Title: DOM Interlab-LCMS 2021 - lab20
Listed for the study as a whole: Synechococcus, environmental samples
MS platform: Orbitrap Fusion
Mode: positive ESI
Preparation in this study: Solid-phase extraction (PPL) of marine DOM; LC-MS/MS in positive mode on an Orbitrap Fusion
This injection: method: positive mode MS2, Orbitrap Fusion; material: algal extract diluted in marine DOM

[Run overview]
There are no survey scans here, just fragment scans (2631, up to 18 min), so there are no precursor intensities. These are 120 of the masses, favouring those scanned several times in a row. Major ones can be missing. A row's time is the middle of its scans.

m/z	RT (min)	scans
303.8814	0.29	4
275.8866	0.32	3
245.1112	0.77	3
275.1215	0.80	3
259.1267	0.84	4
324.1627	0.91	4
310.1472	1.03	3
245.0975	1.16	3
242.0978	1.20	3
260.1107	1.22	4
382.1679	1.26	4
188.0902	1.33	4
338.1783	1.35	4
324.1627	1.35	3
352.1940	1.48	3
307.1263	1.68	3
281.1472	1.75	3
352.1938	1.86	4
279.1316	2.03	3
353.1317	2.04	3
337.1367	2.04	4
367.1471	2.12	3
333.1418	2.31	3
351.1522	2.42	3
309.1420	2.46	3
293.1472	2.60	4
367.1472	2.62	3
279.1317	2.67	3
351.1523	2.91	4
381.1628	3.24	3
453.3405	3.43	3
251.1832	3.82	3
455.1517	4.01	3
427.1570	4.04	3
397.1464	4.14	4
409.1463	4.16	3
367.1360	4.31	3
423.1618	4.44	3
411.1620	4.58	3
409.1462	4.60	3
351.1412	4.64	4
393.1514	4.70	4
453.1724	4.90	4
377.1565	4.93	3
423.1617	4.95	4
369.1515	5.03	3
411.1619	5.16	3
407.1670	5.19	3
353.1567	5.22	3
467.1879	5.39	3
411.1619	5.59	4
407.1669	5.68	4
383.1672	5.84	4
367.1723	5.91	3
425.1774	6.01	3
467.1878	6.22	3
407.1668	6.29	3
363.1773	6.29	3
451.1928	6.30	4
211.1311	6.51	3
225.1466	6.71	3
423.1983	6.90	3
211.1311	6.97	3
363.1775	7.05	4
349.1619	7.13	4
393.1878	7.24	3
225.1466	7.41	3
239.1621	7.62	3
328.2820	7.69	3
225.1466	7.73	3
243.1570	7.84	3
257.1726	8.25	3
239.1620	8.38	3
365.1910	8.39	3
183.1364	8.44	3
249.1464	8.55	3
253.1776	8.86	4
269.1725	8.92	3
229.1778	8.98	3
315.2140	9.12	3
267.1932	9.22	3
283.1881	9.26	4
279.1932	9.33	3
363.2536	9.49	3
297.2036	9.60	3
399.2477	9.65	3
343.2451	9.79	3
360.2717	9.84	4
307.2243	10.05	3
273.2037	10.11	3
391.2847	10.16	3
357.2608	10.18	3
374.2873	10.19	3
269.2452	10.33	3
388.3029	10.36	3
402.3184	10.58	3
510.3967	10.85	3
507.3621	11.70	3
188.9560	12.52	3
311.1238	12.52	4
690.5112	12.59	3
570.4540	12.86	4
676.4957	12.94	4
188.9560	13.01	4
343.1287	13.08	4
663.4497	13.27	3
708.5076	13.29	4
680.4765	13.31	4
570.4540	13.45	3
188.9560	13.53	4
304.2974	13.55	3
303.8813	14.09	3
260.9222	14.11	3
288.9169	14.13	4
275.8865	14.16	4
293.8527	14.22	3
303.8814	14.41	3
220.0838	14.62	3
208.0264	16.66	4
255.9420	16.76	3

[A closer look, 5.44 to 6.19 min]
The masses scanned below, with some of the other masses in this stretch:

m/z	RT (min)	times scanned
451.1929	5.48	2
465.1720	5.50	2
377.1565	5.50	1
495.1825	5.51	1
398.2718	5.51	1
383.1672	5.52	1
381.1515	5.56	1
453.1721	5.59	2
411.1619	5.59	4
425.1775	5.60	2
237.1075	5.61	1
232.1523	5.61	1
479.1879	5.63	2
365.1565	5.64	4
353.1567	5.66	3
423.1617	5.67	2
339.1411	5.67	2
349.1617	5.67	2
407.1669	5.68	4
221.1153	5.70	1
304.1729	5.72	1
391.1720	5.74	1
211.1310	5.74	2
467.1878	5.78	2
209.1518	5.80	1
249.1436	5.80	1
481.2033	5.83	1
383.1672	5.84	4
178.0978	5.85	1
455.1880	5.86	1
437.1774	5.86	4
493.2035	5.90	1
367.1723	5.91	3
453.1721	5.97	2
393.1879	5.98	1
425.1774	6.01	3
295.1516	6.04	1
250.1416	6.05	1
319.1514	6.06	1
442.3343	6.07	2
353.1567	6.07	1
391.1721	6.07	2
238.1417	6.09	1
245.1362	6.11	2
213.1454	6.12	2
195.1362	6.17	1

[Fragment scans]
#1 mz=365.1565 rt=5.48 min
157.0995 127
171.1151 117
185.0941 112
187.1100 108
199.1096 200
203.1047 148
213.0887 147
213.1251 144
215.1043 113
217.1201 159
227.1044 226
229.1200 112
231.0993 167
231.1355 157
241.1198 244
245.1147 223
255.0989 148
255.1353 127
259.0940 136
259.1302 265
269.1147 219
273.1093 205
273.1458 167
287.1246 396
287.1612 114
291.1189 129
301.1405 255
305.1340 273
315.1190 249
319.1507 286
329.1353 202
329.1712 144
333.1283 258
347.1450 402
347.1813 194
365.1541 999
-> Ion formula C19H25O7+; adduct and structure open. (p = 1.00).
Annotated peaks: m/z 157.0995 C12H13+; m/z 171.1151 C13H15+; m/z 185.0941 C13H13O+; m/z 187.1100 C13H15O+; m/z 199.1096 C14H15O+; m/z 203.1047 C13H15O2+; m/z 213.0887 C14H13O2+; m/z 213.1251 C15H17O+; m/z 215.1043 C14H15O2+; m/z 217.1201 C14H17O2+; m/z 227.1044 C15H15O2+; m/z 229.1200 C15H17O2+; m/z 231.0993 C14H15O3+; m/z 231.1355 C15H19O2+; m/z 241.1198 C16H17O2+; m/z 245.1147 C15H17O3+; m/z 255.0989 C16H15O3+; m/z 255.1353 C17H19O2+; m/z 259.0940 C15H15O4+; m/z 259.1302 C16H19O3+; m/z 269.1147 C17H17O3+; m/z 273.1093 C16H17O4+ (C3H8O3 lost); m/z 273.1458 C17H21O3+ (C2H4O4 lost); m/z 287.1246 C17H19O4+ (C2H6O3 lost); m/z 287.1612 C18H23O3+ (CH2O4 lost); m/z 291.1189 C16H19O5+ (C3H6O2 lost); m/z 301.1405 C18H21O4+ (CH2O2 + H2O lost); m/z 315.1190 C18H19O5+; m/z 319.1507 C18H23O5+ (CH2O2 lost); m/z 329.1353 C19H21O5+ (2 H2O lost); m/z 347.1450 C19H23O6+ (H2O lost); m/z 365.1541 C19H25O7+ precursor

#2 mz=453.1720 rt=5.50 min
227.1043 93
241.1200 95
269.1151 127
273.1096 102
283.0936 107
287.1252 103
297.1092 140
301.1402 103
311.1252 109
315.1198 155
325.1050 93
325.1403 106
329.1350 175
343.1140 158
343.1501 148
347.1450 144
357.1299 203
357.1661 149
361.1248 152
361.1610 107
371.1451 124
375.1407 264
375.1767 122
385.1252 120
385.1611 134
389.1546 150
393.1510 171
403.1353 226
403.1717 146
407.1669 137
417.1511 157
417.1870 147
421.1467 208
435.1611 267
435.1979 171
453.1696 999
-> C22H29O10+; most likely C22H28O10 as [M+H]+. No structure assigned. (p = 0.82).
Annotated peaks: m/z 227.1043 C15H15O2+; m/z 241.1200 C16H17O2+; m/z 269.1151 C17H17O3+; m/z 273.1096 C16H17O4+; m/z 287.1252 C17H19O4+; m/z 301.1402 C18H21O4+; m/z 311.1252 C19H19O4+; m/z 315.1198 C18H19O5+; m/z 325.1403 C20H21O4+; m/z 329.1350 C19H21O5+; m/z 343.1140 C19H19O6+; m/z 343.1501 C20H23O5+; m/z 347.1450 C19H23O6+; m/z 357.1299 C20H21O6+; m/z 357.1661 C21H25O5+ (CH4O5 lost); m/z 361.1248 C19H21O7+ (C3H8O3 lost); m/z 361.1610 C20H25O6+ (C2H4O4 lost); m/z 371.1451 C21H23O6+; m/z 375.1407 C20H23O7+ (C2H6O3 lost); m/z 375.1767 C21H27O6+ (CH2O4 lost); m/z 385.1252 C21H21O7+; m/z 389.1546 C21H25O7+ (CH2O2 + H2O lost); m/z 393.1510 C20H25O8+ (C2H4O2 lost); m/z 403.1353 C21H23O8+; m/z 407.1669 C21H27O8+ (CH2O2 lost); m/z 417.1511 C22H25O8+ (2 H2O lost); m/z 435.1611 C22H27O9+ (H2O lost); m/z 453.1696 C22H29O10+ precursor

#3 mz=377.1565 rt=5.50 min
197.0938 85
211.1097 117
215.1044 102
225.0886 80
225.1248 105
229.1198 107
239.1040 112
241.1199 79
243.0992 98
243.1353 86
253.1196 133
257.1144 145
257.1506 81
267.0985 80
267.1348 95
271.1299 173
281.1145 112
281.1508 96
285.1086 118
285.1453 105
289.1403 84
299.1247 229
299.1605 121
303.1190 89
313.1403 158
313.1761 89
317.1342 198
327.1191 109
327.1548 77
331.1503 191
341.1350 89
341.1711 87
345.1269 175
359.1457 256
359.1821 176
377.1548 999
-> C20H25O7+; most likely C20H24O7 as [M+H]+. No structure assigned. (p = 0.79).
Annotated peaks: m/z 197.0938 C14H13O+; m/z 211.1097 C15H15O+; m/z 215.1044 C14H15O2+; m/z 225.0886 C15H13O2+; m/z 225.1248 C16H17O+; m/z 229.1198 C15H17O2+; m/z 239.1040 C16H15O2+; m/z 241.1199 C16H17O2+; m/z 243.0992 C15H15O3+; m/z 243.1353 C16H19O2+; m/z 253.1196 C17H17O2+; m/z 257.1144 C16H17O3+; m/z 257.1506 C17H21O2+; m/z 267.0985 C17H15O3+; m/z 267.1348 C18H19O2+; m/z 271.1299 C17H19O3+; m/z 281.1145 C18H17O3+; m/z 281.1508 C19H21O2+ (CH4O5 lost); m/z 285.1086 C17H17O4+ (C3H8O3 lost); m/z 285.1453 C18H21O3+ (C2H4O4 lost); m/z 289.1403 C17H21O4+ (C3H4O3 lost); m/z 299.1247 C18H19O4+ (C2H6O3 lost); m/z 299.1605 C19H23O3+ (CH2O4 lost); m/z 303.1190 C17H19O5+ (C3H6O2 lost); m/z 313.1403 C19H21O4+ (CH2O2 + H2O lost); m/z 327.1191 C19H19O5+; m/z 331.1503 C19H23O5+ (CH2O2 lost); m/z 341.1350 C20H21O5+ (2 H2O lost); m/z 359.1457 C20H23O6+ (H2O lost); m/z 377.1548 C20H25O7+ precursor

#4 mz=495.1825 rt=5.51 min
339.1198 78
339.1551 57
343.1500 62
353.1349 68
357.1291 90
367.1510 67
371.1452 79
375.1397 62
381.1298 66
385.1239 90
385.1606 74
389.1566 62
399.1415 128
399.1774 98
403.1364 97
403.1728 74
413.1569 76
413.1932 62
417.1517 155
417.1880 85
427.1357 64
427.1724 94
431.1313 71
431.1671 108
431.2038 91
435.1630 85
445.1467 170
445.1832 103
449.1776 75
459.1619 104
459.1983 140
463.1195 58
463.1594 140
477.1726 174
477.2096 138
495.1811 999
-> Tentative composition C24H31O11+.

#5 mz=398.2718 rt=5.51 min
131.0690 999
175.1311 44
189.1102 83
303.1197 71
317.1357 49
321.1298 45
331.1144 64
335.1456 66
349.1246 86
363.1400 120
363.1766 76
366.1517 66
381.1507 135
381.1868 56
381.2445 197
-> C18H40NO8+; most likely C18H36O8 as [M+NH4]+. No structure assigned. (p = 0.98). Likely class: Organooxygen compounds.
Annotated peaks: m/z 131.0690 C6H11O3+; m/z 175.1311 C9H19O3+; m/z 189.1102 C9H17O4+; m/z 381.2445 C18H37O8+ (NH3 lost)

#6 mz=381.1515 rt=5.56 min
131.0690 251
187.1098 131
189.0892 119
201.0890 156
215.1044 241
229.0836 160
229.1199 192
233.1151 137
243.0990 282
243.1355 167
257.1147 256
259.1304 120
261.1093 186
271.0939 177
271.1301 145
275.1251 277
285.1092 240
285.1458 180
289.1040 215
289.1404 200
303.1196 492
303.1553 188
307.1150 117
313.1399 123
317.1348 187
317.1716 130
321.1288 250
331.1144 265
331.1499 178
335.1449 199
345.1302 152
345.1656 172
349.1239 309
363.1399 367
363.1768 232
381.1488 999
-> Ion formula C19H25O8+; adduct and structure open. (p = 1.00).
Annotated peaks: m/z 131.0690 C6H11O3+; m/z 187.1098 C13H15O+; m/z 189.0892 C12H13O2+; m/z 201.0890 C13H13O2+; m/z 215.1044 C14H15O2+; m/z 229.0836 C14H13O3+; m/z 229.1199 C15H17O2+; m/z 233.1151 C14H17O3+; m/z 243.0990 C15H15O3+; m/z 243.1355 C16H19O2+; m/z 257.1147 C16H17O3+; m/z 259.1304 C16H19O3+; m/z 261.1093 C15H17O4+; m/z 271.0939 C16H15O4+; m/z 271.1301 C17H19O3+; m/z 275.1251 C16H19O4+; m/z 285.1092 C17H17O4+; m/z 285.1458 C18H21O3+ (CH4O5 lost); m/z 289.1040 C16H17O5+ (C3H8O3 lost); m/z 289.1404 C17H21O4+ (C2H4O4 lost); m/z 303.1196 C17H19O5+ (C2H6O3 lost); m/z 303.1553 C18H23O4+ (CH2O4 lost); m/z 307.1150 C16H19O6+ (C3H6O2 lost); m/z 317.1348 C18H21O5+ (CH2O2 + H2O lost); m/z 331.1144 C18H19O6+; m/z 335.1449 C18H23O6+ (CH2O2 lost); m/z 345.1302 C19H21O6+ (2 H2O lost); m/z 349.1239 C18H21O7+ (CH4O lost); m/z 363.1399 C19H23O7+ (H2O lost); m/z 381.1488 C19H25O8+ precursor

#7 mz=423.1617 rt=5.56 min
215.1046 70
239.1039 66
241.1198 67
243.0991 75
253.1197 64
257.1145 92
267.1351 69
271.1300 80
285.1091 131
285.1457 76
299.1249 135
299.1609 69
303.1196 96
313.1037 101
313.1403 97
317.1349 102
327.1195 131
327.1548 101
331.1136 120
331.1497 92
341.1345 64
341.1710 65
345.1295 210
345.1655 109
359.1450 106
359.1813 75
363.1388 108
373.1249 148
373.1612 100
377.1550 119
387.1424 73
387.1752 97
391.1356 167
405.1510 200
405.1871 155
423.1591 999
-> Ion formula C21H27O9+; adduct and structure open. (p = 1.00).
Annotated peaks: m/z 215.1046 C14H15O2+; m/z 239.1039 C16H15O2+; m/z 241.1198 C16H17O2+; m/z 243.0991 C15H15O3+; m/z 253.1197 C17H17O2+; m/z 257.1145 C16H17O3+; m/z 267.1351 C18H19O2+; m/z 271.1300 C17H19O3+; m/z 285.1091 C17H17O4+; m/z 285.1457 C18H21O3+; m/z 299.1249 C18H19O4+; m/z 299.1609 C19H23O3+; m/z 303.1196 C17H19O5+; m/z 313.1037 C18H17O5+; m/z 313.1403 C19H21O4+; m/z 317.1349 C18H21O5+; m/z 327.1195 C19H19O5+; m/z 331.1136 C18H19O6+ (C3H8O3 lost); m/z 341.1345 C20H21O5+; m/z 345.1295 C19H21O6+ (C2H6O3 lost); m/z 345.1655 C20H25O5+ (CH2O4 lost); m/z 359.1450 C20H23O6+ (CH2O2 + H2O lost); m/z 373.1249 C20H21O7+; m/z 377.1550 C20H25O7+ (CH2O2 lost); m/z 391.1356 C20H23O8+ (CH4O lost); m/z 405.1510 C21H25O8+ (H2O lost); m/z 423.1591 C21H27O9+ precursor

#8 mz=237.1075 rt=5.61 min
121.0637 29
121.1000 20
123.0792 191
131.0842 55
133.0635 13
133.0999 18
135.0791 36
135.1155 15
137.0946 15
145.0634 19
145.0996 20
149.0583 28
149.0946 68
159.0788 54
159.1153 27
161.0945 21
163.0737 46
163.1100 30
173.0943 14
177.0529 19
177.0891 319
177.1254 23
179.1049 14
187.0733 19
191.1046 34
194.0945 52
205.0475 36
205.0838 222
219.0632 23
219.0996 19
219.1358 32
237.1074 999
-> C11H18NaO4+; most likely C11H18O4 as [M+Na]+. No structure assigned. This ion alone may not settle the call. (p = 0.92).
Annotated peaks: m/z 121.0637 C8H9O+; m/z 121.1000 C9H13+; m/z 123.0792 C8H11O+; m/z 131.0842 C10H11+; m/z 133.0635 C9H9O+; m/z 133.0999 C10H13+; m/z 135.0791 C9H11O+; m/z 135.1155 C10H15+; m/z 137.0946 C9H13O+; m/z 145.0634 C10H9O+; m/z 145.0996 C11H13+; m/z 149.0583 C9H9O2+; m/z 149.0946 C10H13O+; m/z 159.0788 C11H11O+; m/z 161.0945 C11H13O+; m/z 163.0737 C10H11O2+; m/z 163.1100 C11H15O+; m/z 177.0891 C11H13O2+; m/z 179.1049 C11H15O2+; m/z 237.1074 C11H18NaO4+ precursor

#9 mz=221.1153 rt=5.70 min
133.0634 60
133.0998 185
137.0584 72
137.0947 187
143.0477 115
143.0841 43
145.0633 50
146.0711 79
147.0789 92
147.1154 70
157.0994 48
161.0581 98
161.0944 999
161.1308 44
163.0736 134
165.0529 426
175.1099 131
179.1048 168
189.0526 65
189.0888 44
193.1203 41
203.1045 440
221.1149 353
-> Ion formula C13H17O3+; adduct and structure open. (p = 1.00).
Annotated peaks: m/z 133.0634 C9H9O+ (C4H8O2 lost); m/z 133.0998 C10H13+ (C3H4O3 lost); m/z 137.0584 C8H9O2+ (C5H8O lost); m/z 137.0947 C9H13O+ (C4H4O2 lost); m/z 143.0477 C10H7O+; m/z 143.0841 C11H11+ (C2H6O3 lost); m/z 145.0633 C10H9O+ (C3H8O2 lost); m/z 147.0789 C10H11O+ (C3H6O2 lost); m/z 147.1154 C11H15+ (C2H2O3 lost); m/z 157.0994 C12H13+ (CH2O2 + H2O lost); m/z 161.0581 C10H9O2+ (C3H8O lost); m/z 161.0944 C11H13O+ (C2H4O2 lost); m/z 163.0736 C10H11O2+ (C3H6O lost); m/z 165.0529 C9H9O3+ (C4H8 lost); m/z 175.1099 C12H15O+ (CH2O2 lost); m/z 179.1048 C11H15O2+ (C2H2O lost); m/z 189.0888 C12H13O2+ (CH4O lost); m/z 193.1203 C12H17O2+ (CO lost); m/z 203.1045 C13H15O2+ (H2O lost); m/z 221.1149 C13H17O3+ precursor

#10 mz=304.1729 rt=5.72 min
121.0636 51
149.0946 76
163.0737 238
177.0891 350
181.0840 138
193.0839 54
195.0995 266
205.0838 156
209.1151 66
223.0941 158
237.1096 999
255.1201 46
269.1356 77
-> C14H26NO6+; most likely C14H22O6 as [M+NH4]+. No structure assigned. (p = 0.99).
Annotated peaks: m/z 121.0636 C8H9O+; m/z 149.0946 C10H13O+; m/z 163.0737 C10H11O2+; m/z 177.0891 C11H13O2+; m/z 193.0839 C11H13O3+; m/z 195.0995 C11H15O3+; m/z 205.0838 C12H13O3+; m/z 209.1151 C12H17O3+; m/z 223.0941 C12H15O4+; m/z 237.1096 C13H17O4+; m/z 255.1201 C13H19O5+; m/z 269.1356 C14H21O5+ (H2O + NH3 lost)

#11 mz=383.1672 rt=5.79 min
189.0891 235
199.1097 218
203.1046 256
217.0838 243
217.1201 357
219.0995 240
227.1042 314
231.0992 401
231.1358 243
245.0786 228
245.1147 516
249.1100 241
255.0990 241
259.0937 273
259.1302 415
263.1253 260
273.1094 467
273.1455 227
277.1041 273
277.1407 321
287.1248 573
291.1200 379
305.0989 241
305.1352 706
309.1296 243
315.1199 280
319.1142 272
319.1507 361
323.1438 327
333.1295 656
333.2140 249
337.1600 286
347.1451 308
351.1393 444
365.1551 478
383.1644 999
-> C19H27O8+; most likely C19H26O8 as [M+H]+. No structure assigned. (p = 0.97).
Annotated peaks: m/z 189.0891 C12H13O2+; m/z 199.1097 C14H15O+; m/z 203.1046 C13H15O2+; m/z 217.0838 C13H13O3+; m/z 217.1201 C14H17O2+; m/z 219.0995 C13H15O3+; m/z 231.0992 C14H15O3+; m/z 231.1358 C15H19O2+; m/z 245.1147 C15H17O3+; m/z 249.1100 C14H17O4+; m/z 255.0990 C16H15O3+; m/z 259.1302 C16H19O3+; m/z 263.1253 C15H19O4+; m/z 273.1094 C16H17O4+; m/z 273.1455 C17H21O3+; m/z 277.1041 C15H17O5+; m/z 277.1407 C16H21O4+; m/z 287.1248 C17H19O4+; m/z 291.1200 C16H19O5+ (C3H8O3 lost); m/z 305.0989 C16H17O6+; m/z 305.1352 C17H21O5+ (C2H6O3 lost); m/z 309.1296 C16H21O6+ (C3H6O2 lost); m/z 315.1199 C18H19O5+; m/z 319.1142 C17H19O6+; m/z 319.1507 C18H23O5+ (CH2O2 + H2O lost); m/z 333.1295 C18H21O6+; m/z 347.1451 C19H23O6+ (2 H2O lost); m/z 365.1551 C19H25O7+ (H2O lost); m/z 383.1644 C19H27O8+ precursor

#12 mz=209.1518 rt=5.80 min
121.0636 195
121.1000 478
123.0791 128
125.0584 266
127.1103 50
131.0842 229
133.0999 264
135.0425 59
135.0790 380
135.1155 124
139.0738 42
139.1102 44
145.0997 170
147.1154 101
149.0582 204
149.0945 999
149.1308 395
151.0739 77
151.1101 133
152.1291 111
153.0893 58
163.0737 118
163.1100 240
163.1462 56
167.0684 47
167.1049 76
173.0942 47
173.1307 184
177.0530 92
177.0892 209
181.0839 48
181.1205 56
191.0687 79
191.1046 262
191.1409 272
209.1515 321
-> Ion formula C13H21O2+; adduct and structure open. (p = 1.00).
Annotated peaks: m/z 121.0636 C8H9O+ (C5H12O lost); m/z 121.1000 C9H13+ (C4H8O2 lost); m/z 123.0791 C8H11O+ (C5H10O lost); m/z 125.0584 C7H9O2+ (C6H12 lost); m/z 127.1103 C8H15O+ (C5H6O lost); m/z 131.0842 C10H11+; m/z 133.0999 C10H13+ (C3H8O2 lost); m/z 135.0790 C9H11O+ (C4H10O lost); m/z 135.1155 C10H15+ (C3H6O2 lost); m/z 139.0738 C8H11O2+ (C5H10 lost); m/z 139.1102 C9H15O+ (C4H6O lost); m/z 145.0997 C11H13+; m/z 147.1154 C11H15+ (C2H6O2 lost); m/z 149.0945 C10H13O+ (C3H8O lost); m/z 149.1308 C11H17+ (C2H4O2 lost); m/z 151.0739 C9H11O2+ (C4H10 lost); m/z 151.1101 C10H15O+ (C3H6O lost); m/z 153.0893 C9H13O2+ (C4H8 lost); m/z 163.1100 C11H15O+ (C2H6O lost); m/z 163.1462 C12H19+ (CH2O2 lost); m/z 167.1049 C10H15O2+ (C3H6 lost); m/z 173.1307 C13H17+ (2 H2O lost); m/z 181.1205 C11H17O2+ (C2H4 lost); m/z 191.1409 C13H19O+ (H2O lost); m/z 209.1515 C13H21O2+ precursor

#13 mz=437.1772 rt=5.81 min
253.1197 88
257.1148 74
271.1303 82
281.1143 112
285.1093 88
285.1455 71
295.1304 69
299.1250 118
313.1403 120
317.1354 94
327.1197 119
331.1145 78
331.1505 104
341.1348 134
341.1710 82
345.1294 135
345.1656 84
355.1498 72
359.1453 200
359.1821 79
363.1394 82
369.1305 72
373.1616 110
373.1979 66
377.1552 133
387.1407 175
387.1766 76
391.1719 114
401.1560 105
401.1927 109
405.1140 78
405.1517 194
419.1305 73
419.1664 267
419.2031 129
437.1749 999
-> C22H29O9+; most likely C22H28O9 as [M+H]+. No structure assigned. (p = 0.90).
Annotated peaks: m/z 253.1197 C17H17O2+; m/z 257.1148 C16H17O3+; m/z 271.1303 C17H19O3+; m/z 285.1093 C17H17O4+; m/z 285.1455 C18H21O3+; m/z 295.1304 C19H19O3+; m/z 299.1250 C18H19O4+; m/z 313.1403 C19H21O4+; m/z 317.1354 C18H21O5+; m/z 327.1197 C19H19O5+; m/z 331.1145 C18H19O6+; m/z 331.1505 C19H23O5+; m/z 341.1348 C20H21O5+; m/z 341.1710 C21H25O4+ (CH4O5 lost); m/z 345.1294 C19H21O6+ (C3H8O3 lost); m/z 345.1656 C20H25O5+ (C2H4O4 lost); m/z 355.1498 C21H23O5+; m/z 359.1453 C20H23O6+ (C2H6O3 lost); m/z 359.1821 C21H27O5+ (CH2O4 lost); m/z 363.1394 C19H23O7+ (C3H6O2 lost); m/z 369.1305 C21H21O6+; m/z 373.1616 C21H25O6+ (CH2O2 + H2O lost); m/z 377.1552 C20H25O7+ (C2H4O2 lost); m/z 387.1407 C21H23O7+; m/z 391.1719 C21H27O7+ (CH2O2 lost); m/z 401.1560 C22H25O7+ (2 H2O lost); m/z 419.1664 C22H27O8+ (H2O lost); m/z 437.1749 C22H29O9+ precursor

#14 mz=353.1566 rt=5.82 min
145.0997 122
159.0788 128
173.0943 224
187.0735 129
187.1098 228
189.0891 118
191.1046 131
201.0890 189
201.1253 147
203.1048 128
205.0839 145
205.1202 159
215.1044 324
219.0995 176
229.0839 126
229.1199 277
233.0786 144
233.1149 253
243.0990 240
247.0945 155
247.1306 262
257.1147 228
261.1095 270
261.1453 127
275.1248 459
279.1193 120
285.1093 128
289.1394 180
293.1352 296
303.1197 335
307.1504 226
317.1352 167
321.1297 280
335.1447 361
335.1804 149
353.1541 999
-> C18H25O7+; most likely C18H24O7 as [M+H]+. No structure assigned. (p = 0.94).
Annotated peaks: m/z 145.0997 C11H13+; m/z 159.0788 C11H11O+; m/z 173.0943 C12H13O+; m/z 187.0735 C12H11O2+; m/z 187.1098 C13H15O+; m/z 189.0891 C12H13O2+; m/z 191.1046 C12H15O2+; m/z 201.0890 C13H13O2+; m/z 201.1253 C14H17O+; m/z 203.1048 C13H15O2+; m/z 205.0839 C12H13O3+; m/z 205.1202 C13H17O2+; m/z 215.1044 C14H15O2+; m/z 219.0995 C13H15O3+; m/z 229.1199 C15H17O2+; m/z 233.0786 C13H13O4+; m/z 233.1149 C14H17O3+; m/z 243.0990 C15H15O3+; m/z 247.0945 C14H15O4+; m/z 247.1306 C15H19O3+; m/z 257.1147 C16H17O3+; m/z 261.1095 C15H17O4+ (C3H8O3 lost); m/z 261.1453 C16H21O3+ (C2H4O4 lost); m/z 275.1248 C16H19O4+ (C2H6O3 lost); m/z 279.1193 C15H19O5+ (C3H6O2 lost); m/z 285.1093 C17H17O4+; m/z 293.1352 C16H21O5+ (C2H4O2 lost); m/z 303.1197 C17H19O5+; m/z 307.1504 C17H23O5+ (CH2O2 lost); m/z 317.1352 C18H21O5+ (2 H2O lost); m/z 321.1297 C17H21O6+ (CH4O lost); m/z 335.1447 C18H23O6+ (H2O lost); m/z 353.1541 C18H25O7+ precursor

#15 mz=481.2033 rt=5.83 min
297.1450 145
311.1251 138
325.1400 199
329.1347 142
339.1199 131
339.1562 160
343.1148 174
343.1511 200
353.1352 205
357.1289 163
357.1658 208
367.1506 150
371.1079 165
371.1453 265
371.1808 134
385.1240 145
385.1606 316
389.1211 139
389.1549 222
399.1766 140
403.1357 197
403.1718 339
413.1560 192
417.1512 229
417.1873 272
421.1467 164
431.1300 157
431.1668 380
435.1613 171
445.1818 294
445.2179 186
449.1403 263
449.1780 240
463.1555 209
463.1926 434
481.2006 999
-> C24H33O10+; most likely C24H32O10 as [M+H]+. No structure assigned. (p = 0.84).
Annotated peaks: m/z 297.1450 C19H21O3+; m/z 329.1347 C19H21O5+; m/z 339.1562 C21H23O4+; m/z 343.1511 C20H23O5+; m/z 353.1352 C21H21O5+; m/z 357.1658 C21H25O5+; m/z 367.1506 C22H23O5+; m/z 371.1453 C21H23O6+; m/z 371.1808 C22H27O5+; m/z 385.1240 C21H21O7+; m/z 385.1606 C22H25O6+; m/z 389.1549 C21H25O7+ (C3H8O3 lost); m/z 399.1766 C23H27O6+; m/z 403.1357 C21H23O8+; m/z 403.1718 C22H27O7+ (C2H6O3 lost); m/z 413.1560 C23H25O7+; m/z 417.1512 C22H25O8+; m/z 417.1873 C23H29O7+ (CH2O2 + H2O lost); m/z 431.1668 C23H27O8+; m/z 435.1613 C22H27O9+ (C2H6O lost); m/z 445.1818 C24H29O8+ (2 H2O lost); m/z 463.1926 C24H31O9+ (H2O lost); m/z 481.2006 C24H33O10+ precursor

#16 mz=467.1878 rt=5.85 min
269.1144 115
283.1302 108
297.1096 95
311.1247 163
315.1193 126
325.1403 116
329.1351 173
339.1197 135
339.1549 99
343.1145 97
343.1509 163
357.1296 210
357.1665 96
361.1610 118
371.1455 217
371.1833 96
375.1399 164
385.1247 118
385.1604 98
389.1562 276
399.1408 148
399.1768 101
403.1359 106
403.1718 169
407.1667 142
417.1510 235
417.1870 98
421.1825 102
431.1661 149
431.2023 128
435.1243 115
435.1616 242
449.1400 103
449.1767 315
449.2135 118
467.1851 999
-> C23H31O10+; most likely C23H30O10 as [M+H]+. No structure assigned. (p = 0.87).
Annotated peaks: m/z 269.1144 C17H17O3+; m/z 283.1302 C18H19O3+; m/z 315.1193 C18H19O5+; m/z 325.1403 C20H21O4+; m/z 329.1351 C19H21O5+; m/z 339.1197 C20H19O5+; m/z 339.1549 C21H23O4+; m/z 343.1509 C20H23O5+; m/z 357.1296 C20H21O6+; m/z 357.1665 C21H25O5+; m/z 361.1610 C20H25O6+; m/z 371.1455 C21H23O6+; m/z 375.1399 C20H23O7+ (C3H8O3 lost); m/z 385.1247 C21H21O7+; m/z 385.1604 C22H25O6+; m/z 389.1562 C21H25O7+ (C2H6O3 lost); m/z 399.1408 C22H23O7+; m/z 403.1359 C21H23O8+; m/z 403.1718 C22H27O7+ (CH2O2 + H2O lost); m/z 407.1667 C21H27O8+ (C2H4O2 lost); m/z 417.1510 C22H25O8+; m/z 421.1825 C22H29O8+ (CH2O2 lost); m/z 431.1661 C23H27O8+ (2 H2O lost); m/z 435.1616 C22H27O9+ (CH4O lost); m/z 449.1767 C23H29O9+ (H2O lost); m/z 467.1851 C23H31O10+ precursor

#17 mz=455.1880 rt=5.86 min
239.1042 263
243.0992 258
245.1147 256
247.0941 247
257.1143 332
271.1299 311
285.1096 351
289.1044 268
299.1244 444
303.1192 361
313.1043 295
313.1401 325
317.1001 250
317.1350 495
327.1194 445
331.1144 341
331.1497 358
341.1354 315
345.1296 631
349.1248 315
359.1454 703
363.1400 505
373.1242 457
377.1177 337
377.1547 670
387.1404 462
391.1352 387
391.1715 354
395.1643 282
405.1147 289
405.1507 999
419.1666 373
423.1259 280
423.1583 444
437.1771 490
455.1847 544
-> C22H31O10+; most likely C22H30O10 as [M+H]+. No structure assigned. (p = 0.86).
Annotated peaks: m/z 239.1042 C16H15O2+; m/z 243.0992 C15H15O3+; m/z 245.1147 C15H17O3+; m/z 247.0941 C14H15O4+; m/z 257.1143 C16H17O3+; m/z 271.1299 C17H19O3+; m/z 289.1044 C16H17O5+; m/z 303.1192 C17H19O5+; m/z 313.1401 C19H21O4+; m/z 317.1350 C18H21O5+; m/z 327.1194 C19H19O5+; m/z 331.1497 C19H23O5+; m/z 341.1354 C20H21O5+; m/z 345.1296 C19H21O6+; m/z 349.1248 C18H21O7+; m/z 359.1454 C20H23O6+; m/z 363.1400 C19H23O7+ (C3H8O3 lost); m/z 373.1242 C20H21O7+; m/z 377.1547 C20H25O7+ (C2H6O3 lost); m/z 387.1404 C21H23O7+; m/z 391.1352 C20H23O8+; m/z 391.1715 C21H27O7+ (CH2O2 + H2O lost); m/z 405.1507 C21H25O8+; m/z 419.1666 C22H27O8+ (2 H2O lost); m/z 437.1771 C22H29O9+ (H2O lost); m/z 455.1847 C22H31O10+ precursor

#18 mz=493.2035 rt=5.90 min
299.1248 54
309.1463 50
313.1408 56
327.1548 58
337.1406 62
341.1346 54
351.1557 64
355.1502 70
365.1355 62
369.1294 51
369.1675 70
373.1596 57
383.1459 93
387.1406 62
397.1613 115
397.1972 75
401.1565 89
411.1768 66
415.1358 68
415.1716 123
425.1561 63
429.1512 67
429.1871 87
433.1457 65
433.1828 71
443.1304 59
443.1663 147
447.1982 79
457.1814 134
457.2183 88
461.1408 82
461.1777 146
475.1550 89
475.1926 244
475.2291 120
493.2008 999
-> Tentative composition C25H33O10+. (p = 0.78).
Annotated peaks: m/z 299.1248 C18H19O4+; m/z 309.1463 C20H21O3+; m/z 313.1408 C19H21O4+; m/z 327.1548 C20H23O4+; m/z 341.1346 C20H21O5+; m/z 351.1557 C22H23O4+; m/z 355.1502 C21H23O5+; m/z 365.1355 C22H21O5+; m/z 383.1459 C22H23O6+; m/z 387.1406 C21H23O7+; m/z 397.1613 C23H25O6+; m/z 397.1972 C24H29O5+ (CH4O5 lost); m/z 401.1565 C22H25O7+ (C3H8O3 lost); m/z 411.1768 C24H27O6+; m/z 415.1358 C22H23O8+; m/z 415.1716 C23H27O7+ (C2H6O3 lost); m/z 425.1561 C24H25O7+; m/z 429.1512 C23H25O8+; m/z 429.1871 C24H29O7+ (CH2O2 + H2O lost); m/z 433.1457 C22H25O9+ (C3H8O lost); m/z 443.1663 C24H27O8+; m/z 447.1982 C24H31O8+ (CH2O2 lost); m/z 457.1814 C25H29O8+ (2 H2O lost); m/z 475.1926 C25H31O9+ (H2O lost); m/z 493.2008 C25H33O10+ precursor

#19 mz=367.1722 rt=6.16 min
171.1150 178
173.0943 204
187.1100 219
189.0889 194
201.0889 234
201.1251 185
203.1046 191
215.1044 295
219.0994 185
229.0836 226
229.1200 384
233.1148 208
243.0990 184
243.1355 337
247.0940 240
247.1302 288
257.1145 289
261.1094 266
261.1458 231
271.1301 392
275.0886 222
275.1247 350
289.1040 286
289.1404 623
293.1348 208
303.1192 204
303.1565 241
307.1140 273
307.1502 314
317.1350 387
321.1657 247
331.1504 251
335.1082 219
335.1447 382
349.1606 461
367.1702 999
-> C19H27O7+; most likely C19H26O7 as [M+H]+. No structure assigned. (p = 0.96).
Annotated peaks: m/z 171.1150 C13H15+; m/z 173.0943 C12H13O+; m/z 187.1100 C13H15O+; m/z 189.0889 C12H13O2+; m/z 201.0889 C13H13O2+; m/z 201.1251 C14H17O+; m/z 203.1046 C13H15O2+; m/z 215.1044 C14H15O2+; m/z 219.0994 C13H15O3+; m/z 229.1200 C15H17O2+; m/z 233.1148 C14H17O3+; m/z 243.1355 C16H19O2+; m/z 247.0940 C14H15O4+; m/z 247.1302 C15H19O3+; m/z 257.1145 C16H17O3+; m/z 261.1094 C15H17O4+; m/z 261.1458 C16H21O3+; m/z 271.1301 C17H19O3+; m/z 275.1247 C16H19O4+ (C3H8O3 lost); m/z 289.1040 C16H17O5+; m/z 289.1404 C17H21O4+ (C2H6O3 lost); m/z 293.1348 C16H21O5+ (C3H6O2 lost); m/z 303.1192 C17H19O5+; m/z 303.1565 C18H23O4+ (CH2O2 + H2O lost); m/z 307.1140 C16H19O6+ (C3H8O lost); m/z 307.1502 C17H23O5+ (C2H4O2 lost); m/z 317.1350 C18H21O5+; m/z 321.1657 C18H25O5+ (CH2O2 lost); m/z 331.1504 C19H23O5+ (2 H2O lost); m/z 335.1447 C18H23O6+ (CH4O lost); m/z 349.1606 C19H25O6+ (H2O lost); m/z 367.1702 C19H27O7+ precursor

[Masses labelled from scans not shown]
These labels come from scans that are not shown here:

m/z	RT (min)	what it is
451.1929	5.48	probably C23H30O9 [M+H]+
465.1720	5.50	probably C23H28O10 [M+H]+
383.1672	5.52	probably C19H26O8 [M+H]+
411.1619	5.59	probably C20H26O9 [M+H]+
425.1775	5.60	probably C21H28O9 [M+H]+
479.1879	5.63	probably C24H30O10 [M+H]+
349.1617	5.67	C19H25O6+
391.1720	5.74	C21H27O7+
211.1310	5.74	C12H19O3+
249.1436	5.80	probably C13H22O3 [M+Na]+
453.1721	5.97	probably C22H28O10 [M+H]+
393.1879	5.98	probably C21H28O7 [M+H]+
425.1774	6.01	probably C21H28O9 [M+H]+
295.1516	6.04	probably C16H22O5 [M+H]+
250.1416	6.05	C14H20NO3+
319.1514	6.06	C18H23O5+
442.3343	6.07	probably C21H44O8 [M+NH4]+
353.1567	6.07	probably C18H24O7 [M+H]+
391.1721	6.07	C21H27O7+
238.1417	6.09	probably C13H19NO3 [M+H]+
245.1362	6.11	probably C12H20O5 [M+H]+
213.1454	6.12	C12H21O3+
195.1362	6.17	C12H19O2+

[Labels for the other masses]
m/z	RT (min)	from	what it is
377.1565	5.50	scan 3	probably C20H24O7 [M+H]+
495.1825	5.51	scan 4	tentatively C24H31O11+
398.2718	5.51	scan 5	probably C18H36O8 [M+NH4]+
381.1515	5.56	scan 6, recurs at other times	C19H25O8+ (perhaps background, or a peak's tail)
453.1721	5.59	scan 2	probably C22H28O10 [M+H]+
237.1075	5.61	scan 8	probably C11H18O4 [M+Na]+
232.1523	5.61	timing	probably [M+NH4]+ of the molecule that gives 237.1075 (C11H18O4)
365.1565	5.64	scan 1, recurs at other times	C19H25O7+ (perhaps background, or a peak's tail)
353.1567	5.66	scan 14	probably C18H24O7 [M+H]+
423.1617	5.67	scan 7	C21H27O9+
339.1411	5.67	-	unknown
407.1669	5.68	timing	probably [M+H-H2O]+ of the molecule that gives 425.1775 (C21H28O9)
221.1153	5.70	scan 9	C13H17O3+
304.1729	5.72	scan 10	probably C14H22O6 [M+NH4]+
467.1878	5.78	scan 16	probably C23H30O10 [M+H]+
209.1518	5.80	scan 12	C13H21O2+
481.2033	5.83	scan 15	probably C24H32O10 [M+H]+
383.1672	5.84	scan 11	probably C19H26O8 [M+H]+
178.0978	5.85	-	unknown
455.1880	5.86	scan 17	probably C22H30O10 [M+H]+
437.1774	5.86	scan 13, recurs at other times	probably C22H28O9 [M+H]+ (perhaps background, or a peak's tail)
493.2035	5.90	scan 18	tentatively C25H33O10+
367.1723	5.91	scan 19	probably C19H26O7 [M+H]+

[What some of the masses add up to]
- At 5.60 min, 2 masses probably come from one molecule, C21H28O9: 425.1775 [M+H]+ and 407.1669 [M+H-H2O]+.
- At 5.61 min, 2 masses probably come from one molecule, C11H18O4: 237.1075 [M+Na]+ and 232.1523 [M+NH4]+.